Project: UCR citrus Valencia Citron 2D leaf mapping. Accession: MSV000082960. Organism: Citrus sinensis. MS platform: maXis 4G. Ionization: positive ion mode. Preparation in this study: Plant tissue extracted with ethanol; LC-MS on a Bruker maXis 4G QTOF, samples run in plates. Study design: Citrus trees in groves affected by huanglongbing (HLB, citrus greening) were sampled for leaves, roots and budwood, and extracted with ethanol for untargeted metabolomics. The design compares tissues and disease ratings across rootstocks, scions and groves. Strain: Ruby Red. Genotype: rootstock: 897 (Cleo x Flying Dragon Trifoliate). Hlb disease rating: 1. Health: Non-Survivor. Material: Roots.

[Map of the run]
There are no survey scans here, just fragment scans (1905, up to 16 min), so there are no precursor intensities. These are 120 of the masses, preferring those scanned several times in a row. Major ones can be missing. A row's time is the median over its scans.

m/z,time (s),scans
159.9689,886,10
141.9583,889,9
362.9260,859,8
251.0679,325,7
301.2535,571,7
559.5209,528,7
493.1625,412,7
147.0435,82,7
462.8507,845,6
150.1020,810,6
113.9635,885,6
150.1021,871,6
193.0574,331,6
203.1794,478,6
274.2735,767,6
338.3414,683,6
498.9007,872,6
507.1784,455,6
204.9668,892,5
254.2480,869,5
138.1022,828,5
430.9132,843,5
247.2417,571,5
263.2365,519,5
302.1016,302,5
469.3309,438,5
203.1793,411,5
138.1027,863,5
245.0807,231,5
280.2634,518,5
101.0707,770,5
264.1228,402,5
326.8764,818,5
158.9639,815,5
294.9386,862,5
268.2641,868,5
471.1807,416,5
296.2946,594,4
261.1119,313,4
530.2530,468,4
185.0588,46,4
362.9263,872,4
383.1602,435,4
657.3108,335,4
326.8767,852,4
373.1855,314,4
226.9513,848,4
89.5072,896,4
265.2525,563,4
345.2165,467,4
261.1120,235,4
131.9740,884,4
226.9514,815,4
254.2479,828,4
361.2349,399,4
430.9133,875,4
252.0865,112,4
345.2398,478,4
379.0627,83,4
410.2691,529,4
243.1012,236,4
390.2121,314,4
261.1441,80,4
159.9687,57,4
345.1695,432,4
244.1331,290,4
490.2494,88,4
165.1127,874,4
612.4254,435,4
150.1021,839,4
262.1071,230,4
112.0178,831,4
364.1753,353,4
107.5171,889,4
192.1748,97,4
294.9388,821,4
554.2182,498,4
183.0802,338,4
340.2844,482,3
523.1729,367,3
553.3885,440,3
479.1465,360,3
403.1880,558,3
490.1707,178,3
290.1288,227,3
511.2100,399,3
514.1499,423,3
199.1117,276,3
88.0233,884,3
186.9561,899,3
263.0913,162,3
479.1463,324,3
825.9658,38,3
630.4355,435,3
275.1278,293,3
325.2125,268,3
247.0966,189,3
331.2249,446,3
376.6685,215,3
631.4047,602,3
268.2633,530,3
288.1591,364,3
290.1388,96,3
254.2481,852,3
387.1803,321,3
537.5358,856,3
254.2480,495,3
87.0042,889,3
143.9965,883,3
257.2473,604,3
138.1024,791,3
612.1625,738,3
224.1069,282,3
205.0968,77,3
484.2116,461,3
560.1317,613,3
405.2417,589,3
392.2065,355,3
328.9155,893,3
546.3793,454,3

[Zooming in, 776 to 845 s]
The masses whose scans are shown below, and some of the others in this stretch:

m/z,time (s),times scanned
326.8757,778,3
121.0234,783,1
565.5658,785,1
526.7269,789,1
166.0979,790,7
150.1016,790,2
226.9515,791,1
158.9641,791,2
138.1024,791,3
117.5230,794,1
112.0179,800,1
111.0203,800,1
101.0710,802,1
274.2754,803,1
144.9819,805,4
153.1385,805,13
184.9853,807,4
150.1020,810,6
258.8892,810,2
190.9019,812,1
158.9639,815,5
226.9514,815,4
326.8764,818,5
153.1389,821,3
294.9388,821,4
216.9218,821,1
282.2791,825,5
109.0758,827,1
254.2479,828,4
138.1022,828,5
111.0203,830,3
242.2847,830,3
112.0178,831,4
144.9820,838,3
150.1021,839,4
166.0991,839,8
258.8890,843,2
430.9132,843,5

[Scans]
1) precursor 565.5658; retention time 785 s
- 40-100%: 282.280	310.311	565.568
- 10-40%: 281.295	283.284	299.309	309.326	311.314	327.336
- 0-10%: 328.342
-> Likely N-[2-(hexadecanoylamino)ethyl]octadecanamide, CCCCCCCCCCCCCCCCCC(=O)NCCNC(=O)CCCCCCCCCCCCCCC or a close isomer (C36H72N2O2, [M+H]+). (p = 0.72).
Annotated peaks: 281.295 = C18H37N2+; 282.280 = C18H36NO+; 309.326 = C20H41N2+; 310.311 = C20H40NO+; 327.336 = C20H43N2O+; 565.568 = C36H73N2O2+ precursor

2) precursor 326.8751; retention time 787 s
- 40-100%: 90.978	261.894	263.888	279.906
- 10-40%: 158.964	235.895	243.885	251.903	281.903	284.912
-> Unknown.

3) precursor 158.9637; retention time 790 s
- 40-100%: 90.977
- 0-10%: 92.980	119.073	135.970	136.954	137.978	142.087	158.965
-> Reads as salt cluster ion. (p = 0.80)

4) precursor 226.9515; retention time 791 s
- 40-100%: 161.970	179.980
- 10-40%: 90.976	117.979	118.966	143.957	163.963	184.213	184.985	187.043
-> Reads as salt cluster ion. A better scan would help confirm this. (p = 0.78)

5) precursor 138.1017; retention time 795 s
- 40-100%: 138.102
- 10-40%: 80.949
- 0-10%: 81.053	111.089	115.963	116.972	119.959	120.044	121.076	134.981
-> Ion formula C7H12N3+; adduct and structure open. A better scan would help confirm this.

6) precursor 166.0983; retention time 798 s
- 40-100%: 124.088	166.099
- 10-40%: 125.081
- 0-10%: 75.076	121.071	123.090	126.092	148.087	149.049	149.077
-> Ion C8H12N3O+, likely [M+H]+ of C8H11N3O; structure open. A better scan would help confirm this. (p = 0.79).
Possible structures for C8H11N3O [M+H]+ (probability): N-(2,5-dimethylpyrimidin-4-yl)acetamide, CC(=O)Nc1nc(C)ncc1C (in silico) (7%); CC(=O)Nc1cnc(C)nc1C (in silico) (3%); CC(=O)Nc1nc(C)cnc1C (in silico) (3%); not listed (87%)
Annotated peaks: 123.090 = C7H11N2+ (loss of HNCO); 124.088 = C6H10N3+ (loss of C2H2O); 148.087 = C8H10N3+ (loss of H2O); 166.099 = C8H12N3O+ precursor

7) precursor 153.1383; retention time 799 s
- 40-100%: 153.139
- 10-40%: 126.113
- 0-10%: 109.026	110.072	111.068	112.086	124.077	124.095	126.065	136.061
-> Ion formula probably C9H17N2+. A better scan would help confirm this.

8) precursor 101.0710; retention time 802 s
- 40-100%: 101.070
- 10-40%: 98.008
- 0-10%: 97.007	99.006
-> Ion formula probably C4H9N2O+.

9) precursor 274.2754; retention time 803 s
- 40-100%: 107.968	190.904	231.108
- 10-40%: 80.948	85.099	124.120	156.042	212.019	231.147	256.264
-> Ion formula probably C16H36NO2+. A better scan would help confirm this.

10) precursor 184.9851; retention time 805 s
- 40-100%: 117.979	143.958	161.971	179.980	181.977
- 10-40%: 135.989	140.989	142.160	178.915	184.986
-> Reads as inorganic or metal-containing ion. (p = 0.80)

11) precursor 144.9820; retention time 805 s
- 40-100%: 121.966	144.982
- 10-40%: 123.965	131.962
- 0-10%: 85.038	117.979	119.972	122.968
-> Reads as inorganic or metal-containing ion. (p = 0.80)

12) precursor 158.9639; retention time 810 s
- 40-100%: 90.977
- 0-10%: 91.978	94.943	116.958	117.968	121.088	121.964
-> Reads as salt cluster ion. A better scan would help confirm this. (p = 0.95)

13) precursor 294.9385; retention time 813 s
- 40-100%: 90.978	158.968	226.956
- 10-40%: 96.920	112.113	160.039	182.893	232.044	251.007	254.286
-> Reads as salt cluster ion. A better scan would help confirm this. (p = 0.94)

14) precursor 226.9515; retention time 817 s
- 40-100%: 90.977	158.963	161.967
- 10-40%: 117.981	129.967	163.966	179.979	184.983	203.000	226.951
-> Reads as salt cluster ion. (p = 0.80)

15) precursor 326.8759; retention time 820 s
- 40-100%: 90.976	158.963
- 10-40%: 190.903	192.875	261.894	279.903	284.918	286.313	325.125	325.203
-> Reads as inorganic or metal-containing ion. A better scan would help confirm this. (p = 0.78)

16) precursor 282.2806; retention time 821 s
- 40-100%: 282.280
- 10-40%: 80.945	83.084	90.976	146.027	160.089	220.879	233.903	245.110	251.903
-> Ion formula probably C18H36NO+. A better scan would help confirm this. Much of the strong signal is not assigned to this ion.

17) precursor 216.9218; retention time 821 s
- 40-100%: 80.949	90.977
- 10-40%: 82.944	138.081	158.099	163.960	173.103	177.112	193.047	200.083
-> Ion formula probably C5H4Cl3O3+. A better scan would help confirm this.

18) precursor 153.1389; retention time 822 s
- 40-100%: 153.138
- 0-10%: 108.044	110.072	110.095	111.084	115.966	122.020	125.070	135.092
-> Ion formula C9H17N2+; adduct and structure open. A better scan would help confirm this.

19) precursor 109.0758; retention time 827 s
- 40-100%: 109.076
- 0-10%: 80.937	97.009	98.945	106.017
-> Ion formula probably C6H9N2+.

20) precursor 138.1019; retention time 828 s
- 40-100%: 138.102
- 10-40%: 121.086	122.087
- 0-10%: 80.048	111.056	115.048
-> Ion formula C7H12N3+; adduct and structure open. A better scan would help confirm this.

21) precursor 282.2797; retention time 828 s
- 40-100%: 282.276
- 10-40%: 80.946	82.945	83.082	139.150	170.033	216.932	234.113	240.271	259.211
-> Ion formula probably C18H36NO+. Much of the strong signal is not assigned to this ion.

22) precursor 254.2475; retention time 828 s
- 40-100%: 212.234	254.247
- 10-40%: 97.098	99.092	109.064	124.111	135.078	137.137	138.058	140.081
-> Ion formula probably C16H32NO+. A better scan would help confirm this. Much of the strong signal is not assigned to this ion.

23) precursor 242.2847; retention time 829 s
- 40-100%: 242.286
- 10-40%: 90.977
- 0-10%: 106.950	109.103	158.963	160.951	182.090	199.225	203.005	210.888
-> Ion formula probably C16H36N+.

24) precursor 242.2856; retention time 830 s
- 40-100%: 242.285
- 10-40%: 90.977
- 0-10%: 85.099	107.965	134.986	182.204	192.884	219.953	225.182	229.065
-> Ion formula probably C16H36N+. A better scan would help confirm this.

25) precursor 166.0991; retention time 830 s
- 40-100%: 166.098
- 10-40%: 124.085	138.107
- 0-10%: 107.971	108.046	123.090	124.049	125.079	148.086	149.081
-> Ion formula probably C8H12N3O+. A better scan would help confirm this.

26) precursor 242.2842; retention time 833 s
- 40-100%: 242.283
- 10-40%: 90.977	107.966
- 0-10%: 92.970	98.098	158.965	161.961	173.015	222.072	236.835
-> Ion formula probably C16H36N+.

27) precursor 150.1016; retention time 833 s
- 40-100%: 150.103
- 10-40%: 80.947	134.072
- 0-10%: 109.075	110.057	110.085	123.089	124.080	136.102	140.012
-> Ion formula probably C8H12N3+. A better scan would help confirm this.

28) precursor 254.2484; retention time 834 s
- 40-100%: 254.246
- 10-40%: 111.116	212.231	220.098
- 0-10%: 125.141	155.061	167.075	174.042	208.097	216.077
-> Ion formula probably C16H32NO+. A better scan would help confirm this.

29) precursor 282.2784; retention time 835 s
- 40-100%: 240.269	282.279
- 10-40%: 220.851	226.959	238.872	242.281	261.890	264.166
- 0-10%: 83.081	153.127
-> Ion formula probably C18H36NO+.

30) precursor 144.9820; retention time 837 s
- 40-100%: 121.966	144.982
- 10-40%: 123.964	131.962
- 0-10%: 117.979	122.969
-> Reads as inorganic or metal-containing ion. (p = 0.80)

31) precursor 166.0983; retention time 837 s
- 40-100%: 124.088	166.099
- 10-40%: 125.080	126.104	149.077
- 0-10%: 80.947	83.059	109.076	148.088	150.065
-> Ion formula C8H12N3O+; adduct and structure open. A better scan would help confirm this.

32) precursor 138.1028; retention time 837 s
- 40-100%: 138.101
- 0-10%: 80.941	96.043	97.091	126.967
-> Ion formula probably C7H12N3+.

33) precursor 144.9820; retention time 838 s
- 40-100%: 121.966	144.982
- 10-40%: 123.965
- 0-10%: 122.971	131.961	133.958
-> Reads as inorganic or metal-containing ion. (p = 0.80)

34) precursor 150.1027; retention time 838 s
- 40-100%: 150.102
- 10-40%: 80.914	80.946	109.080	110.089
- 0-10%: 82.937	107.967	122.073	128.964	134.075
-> Ion formula probably C8H12N3+. A better scan would help confirm this.

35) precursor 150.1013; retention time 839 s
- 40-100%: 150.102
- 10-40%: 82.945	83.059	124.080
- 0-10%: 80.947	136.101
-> Ion formula probably C8H12N3+. A better scan would help confirm this.

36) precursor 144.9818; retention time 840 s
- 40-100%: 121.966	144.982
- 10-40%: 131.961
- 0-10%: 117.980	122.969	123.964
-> Reads as inorganic or metal-containing ion. (p = 0.80)

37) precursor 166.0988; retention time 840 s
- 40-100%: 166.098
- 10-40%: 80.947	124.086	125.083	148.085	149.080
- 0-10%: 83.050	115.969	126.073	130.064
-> Ion formula probably C8H12N3O+. A better scan would help confirm this.

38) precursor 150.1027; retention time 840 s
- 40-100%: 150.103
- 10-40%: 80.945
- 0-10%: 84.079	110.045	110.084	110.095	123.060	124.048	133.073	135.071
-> Ion formula probably C8H12N3+. A better scan would help confirm this.

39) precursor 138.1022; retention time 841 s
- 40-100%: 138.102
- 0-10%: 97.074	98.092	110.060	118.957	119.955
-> Ion formula probably C7H12N3+.

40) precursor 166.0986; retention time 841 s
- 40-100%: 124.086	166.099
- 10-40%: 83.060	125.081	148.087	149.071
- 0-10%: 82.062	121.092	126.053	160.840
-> Precursor loses NH3 to 149.071, H2O to 148.087.

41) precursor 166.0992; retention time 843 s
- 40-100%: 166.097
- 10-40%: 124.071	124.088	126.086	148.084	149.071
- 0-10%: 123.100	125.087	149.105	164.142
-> Ion formula C8H12N3O+; adduct and structure open. A better scan would help confirm this.

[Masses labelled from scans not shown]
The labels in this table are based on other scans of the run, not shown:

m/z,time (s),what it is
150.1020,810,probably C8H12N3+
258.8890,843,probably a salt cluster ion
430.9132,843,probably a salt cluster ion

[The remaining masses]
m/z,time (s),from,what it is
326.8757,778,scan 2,unassigned
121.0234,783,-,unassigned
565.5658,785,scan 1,"likely N-[2-(hexadecanoylamino)ethyl]octadecanamide or an isomer, C36H72N2O2 [M+H]+, usually a lab contaminant"
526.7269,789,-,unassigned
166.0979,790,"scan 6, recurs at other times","probably C8H11N3O [M+H]+ (perhaps background, or a peak's tail)"
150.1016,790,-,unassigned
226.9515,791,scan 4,probably a salt cluster ion
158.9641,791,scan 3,probably a salt cluster ion
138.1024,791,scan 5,probably C7H12N3+
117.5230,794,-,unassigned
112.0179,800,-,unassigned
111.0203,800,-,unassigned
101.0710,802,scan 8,tentatively C4H9N2O+
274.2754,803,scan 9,tentatively C16H36NO2+
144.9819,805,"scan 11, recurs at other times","probably an inorganic or metal-containing ion (perhaps background, or a peak's tail)"
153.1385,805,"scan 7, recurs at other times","tentatively C9H17N2+ (perhaps background, or a peak's tail)"
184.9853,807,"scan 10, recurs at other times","probably an inorganic or metal-containing ion (perhaps background, or a peak's tail)"
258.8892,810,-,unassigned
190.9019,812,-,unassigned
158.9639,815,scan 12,probably a salt cluster ion
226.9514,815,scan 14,probably a salt cluster ion
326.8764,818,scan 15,probably an inorganic or metal-containing ion
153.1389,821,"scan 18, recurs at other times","probably C9H17N2+ (perhaps background, or a peak's tail)"
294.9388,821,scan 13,probably a salt cluster ion
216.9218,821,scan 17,tentatively C5H4Cl3O3+
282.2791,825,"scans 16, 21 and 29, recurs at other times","tentatively C18H36NO+ (the spectrum may be mixed) (perhaps background, or a peak's tail)"
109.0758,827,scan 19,tentatively C6H9N2+
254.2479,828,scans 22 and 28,tentatively C16H32NO+ (the spectrum may be mixed)
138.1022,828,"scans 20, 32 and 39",probably C7H12N3+
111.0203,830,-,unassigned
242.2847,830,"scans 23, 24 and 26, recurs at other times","tentatively C16H36N+ (perhaps background, or a peak's tail)"
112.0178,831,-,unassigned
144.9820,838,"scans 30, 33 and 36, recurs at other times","probably an inorganic or metal-containing ion (perhaps background, or a peak's tail)"
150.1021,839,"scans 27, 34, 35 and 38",tentatively C8H12N3+
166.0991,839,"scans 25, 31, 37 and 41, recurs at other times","tentatively C8H12N3O+ (perhaps background, or a peak's tail)"